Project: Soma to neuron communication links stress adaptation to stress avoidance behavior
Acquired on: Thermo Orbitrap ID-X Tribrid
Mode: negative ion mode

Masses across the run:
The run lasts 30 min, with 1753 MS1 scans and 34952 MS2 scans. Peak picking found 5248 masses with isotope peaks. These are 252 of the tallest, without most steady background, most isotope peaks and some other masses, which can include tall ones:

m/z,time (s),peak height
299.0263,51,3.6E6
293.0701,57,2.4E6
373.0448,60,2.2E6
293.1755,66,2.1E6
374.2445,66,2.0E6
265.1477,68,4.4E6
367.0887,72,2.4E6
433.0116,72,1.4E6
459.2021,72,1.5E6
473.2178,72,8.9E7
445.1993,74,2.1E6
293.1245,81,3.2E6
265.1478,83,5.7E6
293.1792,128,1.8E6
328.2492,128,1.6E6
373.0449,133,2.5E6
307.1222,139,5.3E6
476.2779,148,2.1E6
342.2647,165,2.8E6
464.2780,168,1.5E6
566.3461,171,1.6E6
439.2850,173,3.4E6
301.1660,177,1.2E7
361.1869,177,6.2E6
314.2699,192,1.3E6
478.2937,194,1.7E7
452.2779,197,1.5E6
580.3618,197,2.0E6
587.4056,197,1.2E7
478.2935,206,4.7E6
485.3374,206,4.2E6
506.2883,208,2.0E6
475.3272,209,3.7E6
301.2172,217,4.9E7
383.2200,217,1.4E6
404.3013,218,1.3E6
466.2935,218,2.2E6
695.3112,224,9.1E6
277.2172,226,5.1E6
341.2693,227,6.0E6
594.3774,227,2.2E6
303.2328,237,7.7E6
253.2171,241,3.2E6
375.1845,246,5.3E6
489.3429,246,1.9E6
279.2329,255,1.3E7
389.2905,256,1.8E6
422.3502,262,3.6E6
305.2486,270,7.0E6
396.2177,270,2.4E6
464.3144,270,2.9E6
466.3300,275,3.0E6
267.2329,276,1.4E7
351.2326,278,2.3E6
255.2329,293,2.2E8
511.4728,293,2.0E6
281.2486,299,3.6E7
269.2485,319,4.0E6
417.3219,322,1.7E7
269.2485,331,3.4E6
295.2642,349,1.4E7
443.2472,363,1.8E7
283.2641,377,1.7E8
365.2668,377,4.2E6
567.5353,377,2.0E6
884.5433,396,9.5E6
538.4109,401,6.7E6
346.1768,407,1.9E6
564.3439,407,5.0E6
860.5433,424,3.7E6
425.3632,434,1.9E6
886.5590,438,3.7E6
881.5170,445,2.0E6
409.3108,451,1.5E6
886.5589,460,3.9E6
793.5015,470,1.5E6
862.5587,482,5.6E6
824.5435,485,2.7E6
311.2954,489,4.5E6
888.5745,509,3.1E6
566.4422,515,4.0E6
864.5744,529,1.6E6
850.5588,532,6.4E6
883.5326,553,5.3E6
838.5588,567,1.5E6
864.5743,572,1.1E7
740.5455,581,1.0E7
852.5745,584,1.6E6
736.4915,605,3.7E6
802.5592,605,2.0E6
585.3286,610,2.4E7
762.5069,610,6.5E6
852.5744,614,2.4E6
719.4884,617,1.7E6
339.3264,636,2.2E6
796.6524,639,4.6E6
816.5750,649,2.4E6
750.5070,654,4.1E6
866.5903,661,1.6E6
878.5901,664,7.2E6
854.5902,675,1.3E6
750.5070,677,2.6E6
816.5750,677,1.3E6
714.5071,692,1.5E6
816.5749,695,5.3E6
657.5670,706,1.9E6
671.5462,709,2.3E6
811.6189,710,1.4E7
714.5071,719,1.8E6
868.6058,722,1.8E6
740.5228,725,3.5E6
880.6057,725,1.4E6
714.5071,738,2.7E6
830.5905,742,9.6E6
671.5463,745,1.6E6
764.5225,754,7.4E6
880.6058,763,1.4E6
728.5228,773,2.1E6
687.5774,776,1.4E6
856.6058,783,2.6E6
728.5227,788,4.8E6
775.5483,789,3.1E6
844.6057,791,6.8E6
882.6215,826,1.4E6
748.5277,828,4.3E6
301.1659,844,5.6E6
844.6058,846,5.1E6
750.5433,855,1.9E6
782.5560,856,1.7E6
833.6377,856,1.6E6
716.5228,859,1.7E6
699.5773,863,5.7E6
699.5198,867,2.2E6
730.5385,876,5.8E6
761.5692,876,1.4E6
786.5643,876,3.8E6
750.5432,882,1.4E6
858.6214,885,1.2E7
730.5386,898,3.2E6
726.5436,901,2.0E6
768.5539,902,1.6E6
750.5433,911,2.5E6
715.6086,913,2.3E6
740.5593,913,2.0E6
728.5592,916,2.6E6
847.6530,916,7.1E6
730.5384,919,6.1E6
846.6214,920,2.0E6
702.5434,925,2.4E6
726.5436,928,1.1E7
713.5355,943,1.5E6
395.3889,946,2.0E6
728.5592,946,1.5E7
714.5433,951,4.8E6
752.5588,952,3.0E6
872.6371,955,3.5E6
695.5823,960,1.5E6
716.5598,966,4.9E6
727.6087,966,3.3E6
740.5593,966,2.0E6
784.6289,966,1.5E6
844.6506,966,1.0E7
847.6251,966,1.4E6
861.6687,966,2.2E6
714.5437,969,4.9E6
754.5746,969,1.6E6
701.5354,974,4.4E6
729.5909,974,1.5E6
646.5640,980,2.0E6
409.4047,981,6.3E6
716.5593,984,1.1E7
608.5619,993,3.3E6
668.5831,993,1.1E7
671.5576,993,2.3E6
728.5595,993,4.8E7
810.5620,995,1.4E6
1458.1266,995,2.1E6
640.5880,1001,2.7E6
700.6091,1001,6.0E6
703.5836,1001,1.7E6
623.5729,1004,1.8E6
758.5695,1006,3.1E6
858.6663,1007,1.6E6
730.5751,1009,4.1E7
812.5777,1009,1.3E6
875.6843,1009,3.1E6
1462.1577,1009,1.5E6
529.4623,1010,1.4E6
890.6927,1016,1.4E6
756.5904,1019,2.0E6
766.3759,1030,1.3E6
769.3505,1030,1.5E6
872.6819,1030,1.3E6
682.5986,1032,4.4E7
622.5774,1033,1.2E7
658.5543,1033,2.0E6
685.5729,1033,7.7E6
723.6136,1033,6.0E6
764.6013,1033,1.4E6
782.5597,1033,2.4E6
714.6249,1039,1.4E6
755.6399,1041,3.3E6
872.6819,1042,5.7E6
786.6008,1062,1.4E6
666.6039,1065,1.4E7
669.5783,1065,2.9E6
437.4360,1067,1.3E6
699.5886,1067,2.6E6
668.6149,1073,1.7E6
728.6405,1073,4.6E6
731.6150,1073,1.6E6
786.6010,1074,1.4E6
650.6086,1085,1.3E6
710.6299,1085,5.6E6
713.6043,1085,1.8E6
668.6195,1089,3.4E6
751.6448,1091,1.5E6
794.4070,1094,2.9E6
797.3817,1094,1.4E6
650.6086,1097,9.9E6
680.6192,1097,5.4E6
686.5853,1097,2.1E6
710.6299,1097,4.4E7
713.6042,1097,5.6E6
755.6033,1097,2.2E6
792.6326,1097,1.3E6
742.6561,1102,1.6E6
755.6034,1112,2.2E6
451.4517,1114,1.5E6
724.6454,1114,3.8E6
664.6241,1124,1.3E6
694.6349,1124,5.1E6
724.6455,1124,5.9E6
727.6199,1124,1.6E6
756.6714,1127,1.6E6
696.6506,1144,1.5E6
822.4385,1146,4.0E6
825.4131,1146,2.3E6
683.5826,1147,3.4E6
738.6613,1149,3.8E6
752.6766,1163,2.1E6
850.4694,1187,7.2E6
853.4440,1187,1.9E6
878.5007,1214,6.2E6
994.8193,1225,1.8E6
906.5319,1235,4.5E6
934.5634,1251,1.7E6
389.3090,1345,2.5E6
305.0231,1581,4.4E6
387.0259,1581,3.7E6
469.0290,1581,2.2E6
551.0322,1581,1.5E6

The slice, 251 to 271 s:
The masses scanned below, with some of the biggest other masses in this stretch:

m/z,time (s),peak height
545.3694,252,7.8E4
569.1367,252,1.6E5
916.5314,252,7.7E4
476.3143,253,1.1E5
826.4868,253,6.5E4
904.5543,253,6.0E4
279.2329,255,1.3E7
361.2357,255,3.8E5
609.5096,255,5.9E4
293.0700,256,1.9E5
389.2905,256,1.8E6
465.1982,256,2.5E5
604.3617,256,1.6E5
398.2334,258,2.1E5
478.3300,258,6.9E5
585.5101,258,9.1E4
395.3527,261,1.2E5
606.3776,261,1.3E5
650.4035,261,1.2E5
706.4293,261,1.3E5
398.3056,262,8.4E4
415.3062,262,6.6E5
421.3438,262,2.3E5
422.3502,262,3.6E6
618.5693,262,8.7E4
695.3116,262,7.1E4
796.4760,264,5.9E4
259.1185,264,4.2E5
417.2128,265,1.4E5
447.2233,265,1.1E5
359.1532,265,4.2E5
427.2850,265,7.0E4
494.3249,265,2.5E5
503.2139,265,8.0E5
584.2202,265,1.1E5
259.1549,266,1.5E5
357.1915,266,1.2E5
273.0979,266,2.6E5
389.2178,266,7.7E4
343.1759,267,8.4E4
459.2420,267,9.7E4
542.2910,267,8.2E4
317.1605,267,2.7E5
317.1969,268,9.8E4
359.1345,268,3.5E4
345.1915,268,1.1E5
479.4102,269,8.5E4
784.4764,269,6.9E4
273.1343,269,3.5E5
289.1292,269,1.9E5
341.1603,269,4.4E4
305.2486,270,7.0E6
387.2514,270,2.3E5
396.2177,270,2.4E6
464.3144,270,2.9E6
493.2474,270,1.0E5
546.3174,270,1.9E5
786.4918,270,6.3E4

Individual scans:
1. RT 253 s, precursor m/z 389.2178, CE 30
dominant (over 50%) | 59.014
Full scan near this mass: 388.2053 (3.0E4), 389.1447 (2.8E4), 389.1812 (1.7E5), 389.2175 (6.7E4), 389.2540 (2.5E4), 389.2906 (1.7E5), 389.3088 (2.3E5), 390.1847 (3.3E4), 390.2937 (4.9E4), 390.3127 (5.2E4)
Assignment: Composition C19H33O8-; not identified further.
Peak assignments: m/z 59.014 C2H3O2-

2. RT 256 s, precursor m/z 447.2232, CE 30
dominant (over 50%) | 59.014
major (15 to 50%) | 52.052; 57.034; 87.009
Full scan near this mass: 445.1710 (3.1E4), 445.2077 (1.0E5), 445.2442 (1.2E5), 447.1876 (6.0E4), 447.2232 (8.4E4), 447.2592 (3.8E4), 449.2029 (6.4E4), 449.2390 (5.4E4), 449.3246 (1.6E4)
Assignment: Composition C21H35O10-; not identified further.
Peak assignments: m/z 87.009 C3H3O3- | m/z 59.014 C2H3O2- | m/z 57.034 C3H5O-

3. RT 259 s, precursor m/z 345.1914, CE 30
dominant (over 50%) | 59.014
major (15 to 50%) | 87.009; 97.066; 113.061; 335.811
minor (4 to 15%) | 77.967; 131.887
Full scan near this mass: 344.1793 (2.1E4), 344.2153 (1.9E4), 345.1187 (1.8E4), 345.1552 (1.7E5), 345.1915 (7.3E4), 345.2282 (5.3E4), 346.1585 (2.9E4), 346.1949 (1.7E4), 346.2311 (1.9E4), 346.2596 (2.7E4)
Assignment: Composition C17H29O7-; not identified further.
Peak assignments: m/z 113.061 C6H9O2- | m/z 97.066 C6H9O- | m/z 87.009 C3H3O3- | m/z 59.014 C2H3O2-

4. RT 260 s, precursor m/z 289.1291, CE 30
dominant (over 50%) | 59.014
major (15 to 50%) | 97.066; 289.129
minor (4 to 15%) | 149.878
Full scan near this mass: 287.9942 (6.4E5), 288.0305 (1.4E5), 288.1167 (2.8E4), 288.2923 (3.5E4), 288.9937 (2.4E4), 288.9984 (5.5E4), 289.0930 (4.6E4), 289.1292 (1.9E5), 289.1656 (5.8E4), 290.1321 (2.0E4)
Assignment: Composition C13H21O7-; not identified further.
Peak assignments: m/z 289.129 C13H21O7- (precursor) | m/z 97.066 C6H9O- loss of C7H12O6 | m/z 59.014 C2H3O2-

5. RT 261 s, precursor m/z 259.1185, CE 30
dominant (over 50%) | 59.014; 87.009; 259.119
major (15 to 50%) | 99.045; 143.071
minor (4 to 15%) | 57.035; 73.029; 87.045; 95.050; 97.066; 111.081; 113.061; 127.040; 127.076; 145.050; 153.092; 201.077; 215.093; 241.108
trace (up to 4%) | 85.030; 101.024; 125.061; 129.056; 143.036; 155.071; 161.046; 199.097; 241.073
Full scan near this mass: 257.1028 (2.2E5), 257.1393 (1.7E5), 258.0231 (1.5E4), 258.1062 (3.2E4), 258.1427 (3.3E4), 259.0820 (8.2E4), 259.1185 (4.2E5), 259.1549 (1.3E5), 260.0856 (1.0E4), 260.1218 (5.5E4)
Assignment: Composition C12H19O6-; not identified further.
Peak assignments: m/z 259.119 C12H19O6- (precursor) | m/z 241.108 C12H17O5- loss of H2O | m/z 201.077 C9H13O5- loss of C3H6O | m/z 199.097 C10H15O4- loss of C2H4O2 | m/z 155.071 C8H11O3- loss of C4H8O3 | m/z 153.092 C9H13O2- loss of C3H6O4 | m/z 145.050 C6H9O4- loss of C6H10O2 | m/z 143.071 C7H11O3- loss of C5H8O3 | m/z 127.076 C7H11O2- loss of C5H8O4 | m/z 127.040 C6H7O3- loss of C6H12O3 | m/z 113.061 C6H9O2- loss of C6H10O4 | m/z 111.081 C7H11O- loss of C5H8O5 | m/z 101.024 C4H5O3- loss of C8H14O3 | m/z 99.045 C5H7O2- loss of C7H12O4 | m/z 97.066 C6H9O- loss of C6H10O5 | m/z 95.050 C6H7O- loss of C6H12O5 | m/z 87.045 C4H7O2- loss of C8H12O4 | m/z 87.009 C3H3O3- loss of C9H16O3 | m/z 73.029 C3H5O2- loss of C9H14O4 | m/z 59.014 C2H3O2- | m/z 57.035 C3H5O-

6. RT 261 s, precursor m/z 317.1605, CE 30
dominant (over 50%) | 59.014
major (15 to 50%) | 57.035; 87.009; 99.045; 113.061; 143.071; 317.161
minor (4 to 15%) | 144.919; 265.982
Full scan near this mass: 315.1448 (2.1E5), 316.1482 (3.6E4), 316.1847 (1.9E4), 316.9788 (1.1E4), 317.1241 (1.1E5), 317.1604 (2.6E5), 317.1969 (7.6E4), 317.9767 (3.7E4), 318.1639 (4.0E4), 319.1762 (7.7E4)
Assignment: Composition C15H25O7-; not identified further.
Peak assignments: m/z 317.161 C15H25O7- (precursor) | m/z 143.071 C7H11O3- loss of C8H14O4 | m/z 113.061 C6H9O2- | m/z 99.045 C5H7O2- | m/z 87.009 C3H3O3- | m/z 59.014 C2H3O2- | m/z 57.035 C3H5O-

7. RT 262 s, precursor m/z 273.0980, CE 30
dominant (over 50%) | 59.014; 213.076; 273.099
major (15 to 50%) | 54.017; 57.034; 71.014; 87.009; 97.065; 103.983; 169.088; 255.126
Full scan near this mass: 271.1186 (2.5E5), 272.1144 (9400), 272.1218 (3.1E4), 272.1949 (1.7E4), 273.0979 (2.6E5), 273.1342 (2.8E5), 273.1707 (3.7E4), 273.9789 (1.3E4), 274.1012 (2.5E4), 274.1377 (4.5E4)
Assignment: Composition C12H17O7-; not identified further.
Peak assignments: m/z 273.099 C12H17O7- (precursor) | m/z 213.076 C10H13O5- loss of C2H4O2 | m/z 169.088 C9H13O3- loss of C3H4O4 | m/z 97.065 C6H9O- loss of C6H8O6 | m/z 87.009 C3H3O3- loss of C9H14O4 | m/z 71.014 C3H3O2- | m/z 59.014 C2H3O2- | m/z 57.034 C3H5O-

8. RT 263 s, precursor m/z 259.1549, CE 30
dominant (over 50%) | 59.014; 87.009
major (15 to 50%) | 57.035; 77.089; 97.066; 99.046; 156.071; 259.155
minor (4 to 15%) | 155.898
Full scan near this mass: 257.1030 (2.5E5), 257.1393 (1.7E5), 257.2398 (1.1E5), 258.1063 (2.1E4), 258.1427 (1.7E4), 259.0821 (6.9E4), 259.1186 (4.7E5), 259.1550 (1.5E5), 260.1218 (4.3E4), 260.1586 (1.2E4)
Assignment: Composition C13H23O5-; not identified further.
Peak assignments: m/z 259.155 C13H23O5- (precursor) | m/z 99.046 C5H7O2- loss of C8H16O3 | m/z 97.066 C6H9O- loss of C7H14O4 | m/z 87.009 C3H3O3- loss of C10H20O2 | m/z 59.014 C2H3O2- | m/z 57.035 C3H5O-

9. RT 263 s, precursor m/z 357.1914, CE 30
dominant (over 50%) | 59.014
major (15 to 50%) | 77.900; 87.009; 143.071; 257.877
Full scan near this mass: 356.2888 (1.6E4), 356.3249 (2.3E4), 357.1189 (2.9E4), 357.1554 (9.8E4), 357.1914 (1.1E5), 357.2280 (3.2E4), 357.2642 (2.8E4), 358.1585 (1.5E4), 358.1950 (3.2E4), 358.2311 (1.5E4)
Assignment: Composition C18H29O7-; not identified further.
Peak assignments: m/z 143.071 C7H11O3- | m/z 87.009 C3H3O3- | m/z 59.014 C2H3O2-

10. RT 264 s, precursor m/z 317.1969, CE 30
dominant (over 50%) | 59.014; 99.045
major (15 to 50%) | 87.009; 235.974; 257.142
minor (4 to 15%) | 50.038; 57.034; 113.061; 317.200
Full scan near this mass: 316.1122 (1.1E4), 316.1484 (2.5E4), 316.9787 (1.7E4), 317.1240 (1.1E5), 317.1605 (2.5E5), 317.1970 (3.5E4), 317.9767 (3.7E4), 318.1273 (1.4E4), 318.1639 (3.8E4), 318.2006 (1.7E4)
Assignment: No formula scored well. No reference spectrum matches. The spectrum may be mixed.

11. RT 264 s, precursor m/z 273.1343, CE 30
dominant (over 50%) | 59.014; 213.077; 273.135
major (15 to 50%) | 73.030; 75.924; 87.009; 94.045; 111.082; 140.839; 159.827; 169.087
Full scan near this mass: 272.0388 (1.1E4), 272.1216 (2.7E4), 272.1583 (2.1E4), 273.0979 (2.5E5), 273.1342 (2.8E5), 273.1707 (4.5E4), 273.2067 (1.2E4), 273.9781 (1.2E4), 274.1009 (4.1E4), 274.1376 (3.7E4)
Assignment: Composition C13H21O6-; not identified further.
Peak assignments: m/z 273.135 C13H21O6- (precursor) | m/z 213.077 C10H13O5- loss of C3H8O | m/z 169.087 C9H13O3- loss of C4H8O3 | m/z 111.082 C7H11O- loss of C6H10O5 | m/z 87.009 C3H3O3- loss of C10H18O3 | m/z 73.030 C3H5O2- | m/z 59.014 C2H3O2-

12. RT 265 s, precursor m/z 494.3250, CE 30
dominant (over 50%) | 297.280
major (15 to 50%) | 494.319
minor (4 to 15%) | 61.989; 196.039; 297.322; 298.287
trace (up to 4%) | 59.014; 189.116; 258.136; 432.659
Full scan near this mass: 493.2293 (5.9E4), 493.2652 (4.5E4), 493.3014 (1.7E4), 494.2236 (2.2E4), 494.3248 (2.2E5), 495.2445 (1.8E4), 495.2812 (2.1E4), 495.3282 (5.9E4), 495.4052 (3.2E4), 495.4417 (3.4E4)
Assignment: [M-H]- of LPE 19:0, C24H50NO7P (rule-based lipid annotation).
Peak assignments: m/z 297.280 C19H37O2- loss of C5H12NO5P | m/z 196.039 C5H11NO5P-

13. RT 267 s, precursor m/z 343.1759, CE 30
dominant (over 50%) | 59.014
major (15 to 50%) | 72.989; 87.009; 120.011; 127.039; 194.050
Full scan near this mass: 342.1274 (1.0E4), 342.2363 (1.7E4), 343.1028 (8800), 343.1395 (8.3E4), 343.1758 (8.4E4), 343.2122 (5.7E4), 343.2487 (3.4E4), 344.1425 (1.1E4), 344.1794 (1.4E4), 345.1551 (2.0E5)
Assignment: Composition C17H27O7-; not identified further.
Peak assignments: m/z 127.039 C6H7O3- | m/z 87.009 C3H3O3- | m/z 59.014 C2H3O2-

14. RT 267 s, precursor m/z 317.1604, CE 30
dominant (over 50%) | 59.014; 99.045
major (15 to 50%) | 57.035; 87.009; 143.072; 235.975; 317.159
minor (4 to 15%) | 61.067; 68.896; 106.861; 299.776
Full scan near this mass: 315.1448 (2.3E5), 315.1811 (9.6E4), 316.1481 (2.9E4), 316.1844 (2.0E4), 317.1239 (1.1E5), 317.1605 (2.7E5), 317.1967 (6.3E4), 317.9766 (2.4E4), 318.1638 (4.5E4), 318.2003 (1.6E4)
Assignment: Tentative composition C15H25O7-.
Peak assignments: m/z 317.159 C15H25O7- (precursor) | m/z 143.072 C7H11O3- loss of C8H14O4 | m/z 99.045 C5H7O2- | m/z 87.009 C3H3O3- | m/z 61.067 C3H9O- | m/z 59.014 C2H3O2- | m/z 57.035 C3H5O-

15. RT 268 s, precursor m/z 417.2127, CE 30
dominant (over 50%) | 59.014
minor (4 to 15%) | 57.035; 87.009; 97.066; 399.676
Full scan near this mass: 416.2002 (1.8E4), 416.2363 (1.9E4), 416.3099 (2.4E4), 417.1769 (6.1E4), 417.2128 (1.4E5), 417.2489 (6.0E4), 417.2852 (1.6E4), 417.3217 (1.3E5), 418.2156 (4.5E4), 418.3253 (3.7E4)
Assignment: Composition C20H33O9-; not identified further.
Peak assignments: m/z 97.066 C6H9O- | m/z 87.009 C3H3O3- | m/z 59.014 C2H3O2- | m/z 57.035 C3H5O-

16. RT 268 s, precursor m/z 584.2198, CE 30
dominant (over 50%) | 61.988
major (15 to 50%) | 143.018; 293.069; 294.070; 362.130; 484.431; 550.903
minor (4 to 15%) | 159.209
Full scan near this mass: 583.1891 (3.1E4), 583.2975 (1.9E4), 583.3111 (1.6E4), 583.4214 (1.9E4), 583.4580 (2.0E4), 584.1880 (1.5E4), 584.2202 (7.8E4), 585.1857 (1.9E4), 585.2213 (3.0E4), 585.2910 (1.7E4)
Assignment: Ranked ion formulas (unconfirmed): C31H33F3N3O3S-, score 0.52. Under C31H33F3N3O3S-: assigned product ions: 362.130 C21H17FN3O2-, 143.018 C3H8FO3S-. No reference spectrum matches.

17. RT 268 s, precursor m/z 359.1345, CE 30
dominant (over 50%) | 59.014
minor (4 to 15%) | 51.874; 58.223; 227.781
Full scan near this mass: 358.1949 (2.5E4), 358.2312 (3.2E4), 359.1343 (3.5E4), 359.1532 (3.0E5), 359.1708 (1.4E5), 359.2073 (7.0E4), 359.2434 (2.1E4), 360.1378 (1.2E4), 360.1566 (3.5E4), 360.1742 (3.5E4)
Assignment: Tentative composition C16H23O9-. A better scan would help confirm this. The spectrum may be mixed.
Peak assignments: m/z 59.014 C2H3O2-

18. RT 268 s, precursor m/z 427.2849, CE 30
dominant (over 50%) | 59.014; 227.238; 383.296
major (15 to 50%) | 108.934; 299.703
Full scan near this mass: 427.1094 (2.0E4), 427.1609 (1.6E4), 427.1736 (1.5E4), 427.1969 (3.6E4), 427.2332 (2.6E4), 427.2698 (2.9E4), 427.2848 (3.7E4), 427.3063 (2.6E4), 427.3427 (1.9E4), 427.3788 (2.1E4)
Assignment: Composition C27H39O4-; not identified further.
Peak assignments: m/z 383.296 C26H39O2- loss of CO2 | m/z 227.238 C15H31O- | m/z 59.014 C2H3O2-

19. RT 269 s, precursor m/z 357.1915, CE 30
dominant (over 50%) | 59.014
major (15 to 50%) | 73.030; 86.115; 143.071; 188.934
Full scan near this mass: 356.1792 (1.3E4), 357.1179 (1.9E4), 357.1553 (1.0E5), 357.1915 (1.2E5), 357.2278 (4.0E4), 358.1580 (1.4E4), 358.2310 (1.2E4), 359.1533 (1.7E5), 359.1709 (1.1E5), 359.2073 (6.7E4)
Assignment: Composition C18H29O7-; not identified further.
Peak assignments: m/z 143.071 C7H11O3- | m/z 73.030 C3H5O2- | m/z 59.014 C2H3O2-

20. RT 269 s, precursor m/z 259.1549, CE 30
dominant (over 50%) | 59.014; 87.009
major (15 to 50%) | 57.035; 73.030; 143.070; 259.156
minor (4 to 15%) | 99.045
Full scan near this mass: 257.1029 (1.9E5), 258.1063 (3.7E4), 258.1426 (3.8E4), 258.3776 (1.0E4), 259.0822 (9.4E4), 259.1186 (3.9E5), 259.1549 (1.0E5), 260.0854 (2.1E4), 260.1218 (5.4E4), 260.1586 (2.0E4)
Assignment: Composition C13H23O5-; not identified further.
Peak assignments: m/z 259.156 C13H23O5- (precursor) | m/z 143.070 C7H11O3- loss of C6H12O2 | m/z 99.045 C5H7O2- loss of C8H16O3 | m/z 87.009 C3H3O3- loss of C10H20O2 | m/z 73.030 C3H5O2- loss of C10H18O3 | m/z 59.014 C2H3O2- | m/z 57.035 C3H5O-

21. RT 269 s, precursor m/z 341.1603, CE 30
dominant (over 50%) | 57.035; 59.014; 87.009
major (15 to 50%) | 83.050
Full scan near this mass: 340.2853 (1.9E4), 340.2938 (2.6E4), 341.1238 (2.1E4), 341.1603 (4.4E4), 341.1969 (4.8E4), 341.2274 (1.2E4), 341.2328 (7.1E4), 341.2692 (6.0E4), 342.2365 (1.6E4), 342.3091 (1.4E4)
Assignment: Composition C17H25O7-; not identified further.
Peak assignments: m/z 87.009 C3H3O3- | m/z 83.050 C5H7O- | m/z 59.014 C2H3O2- | m/z 57.035 C3H5O-

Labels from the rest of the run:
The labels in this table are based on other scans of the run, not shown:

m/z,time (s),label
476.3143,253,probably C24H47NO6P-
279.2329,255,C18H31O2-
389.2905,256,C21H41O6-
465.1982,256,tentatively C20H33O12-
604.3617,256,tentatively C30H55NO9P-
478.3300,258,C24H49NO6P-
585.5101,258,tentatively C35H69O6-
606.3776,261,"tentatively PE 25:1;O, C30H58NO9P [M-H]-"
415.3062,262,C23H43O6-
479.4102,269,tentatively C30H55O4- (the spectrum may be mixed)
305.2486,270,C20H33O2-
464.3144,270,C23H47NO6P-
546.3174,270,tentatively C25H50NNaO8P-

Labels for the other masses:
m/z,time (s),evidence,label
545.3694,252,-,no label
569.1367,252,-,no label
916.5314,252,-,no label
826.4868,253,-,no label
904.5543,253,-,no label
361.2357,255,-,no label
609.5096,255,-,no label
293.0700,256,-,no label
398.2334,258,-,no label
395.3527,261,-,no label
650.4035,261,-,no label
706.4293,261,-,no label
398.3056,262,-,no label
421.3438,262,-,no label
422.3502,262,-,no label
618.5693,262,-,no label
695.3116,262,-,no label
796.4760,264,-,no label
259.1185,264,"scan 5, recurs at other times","C12H19O6- (perhaps background, or a peak's tail)"
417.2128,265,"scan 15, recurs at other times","C20H33O9- (perhaps background, or a peak's tail)"
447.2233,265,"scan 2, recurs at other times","C21H35O10- (perhaps background, or a peak's tail)"
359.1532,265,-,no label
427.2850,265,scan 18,C27H39O4-
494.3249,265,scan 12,"LPE 19:0, C24H50NO7P [M-H]-"
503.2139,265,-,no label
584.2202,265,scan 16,no label
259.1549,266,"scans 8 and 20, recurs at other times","C13H23O5- (perhaps background, or a peak's tail)"
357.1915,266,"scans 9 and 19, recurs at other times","C18H29O7- (perhaps background, or a peak's tail)"
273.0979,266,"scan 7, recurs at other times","C12H17O7- (perhaps background, or a peak's tail)"
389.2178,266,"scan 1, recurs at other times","C19H33O8- (perhaps background, or a peak's tail)"
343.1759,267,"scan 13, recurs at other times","C17H27O7- (perhaps background, or a peak's tail)"
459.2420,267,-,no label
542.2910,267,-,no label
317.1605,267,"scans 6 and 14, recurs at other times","C15H25O7- (perhaps background, or a peak's tail)"
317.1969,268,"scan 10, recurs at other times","no label (perhaps background, or a peak's tail)"
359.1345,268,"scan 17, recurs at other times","tentatively C16H23O9- (the spectrum may be mixed) (perhaps background, or a peak's tail)"
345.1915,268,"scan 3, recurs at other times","C17H29O7- (perhaps background, or a peak's tail)"
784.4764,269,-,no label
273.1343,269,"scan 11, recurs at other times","C13H21O6- (perhaps background, or a peak's tail)"
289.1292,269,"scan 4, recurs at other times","C13H21O7- (perhaps background, or a peak's tail)"
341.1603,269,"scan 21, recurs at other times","C17H25O7- (perhaps background, or a peak's tail)"
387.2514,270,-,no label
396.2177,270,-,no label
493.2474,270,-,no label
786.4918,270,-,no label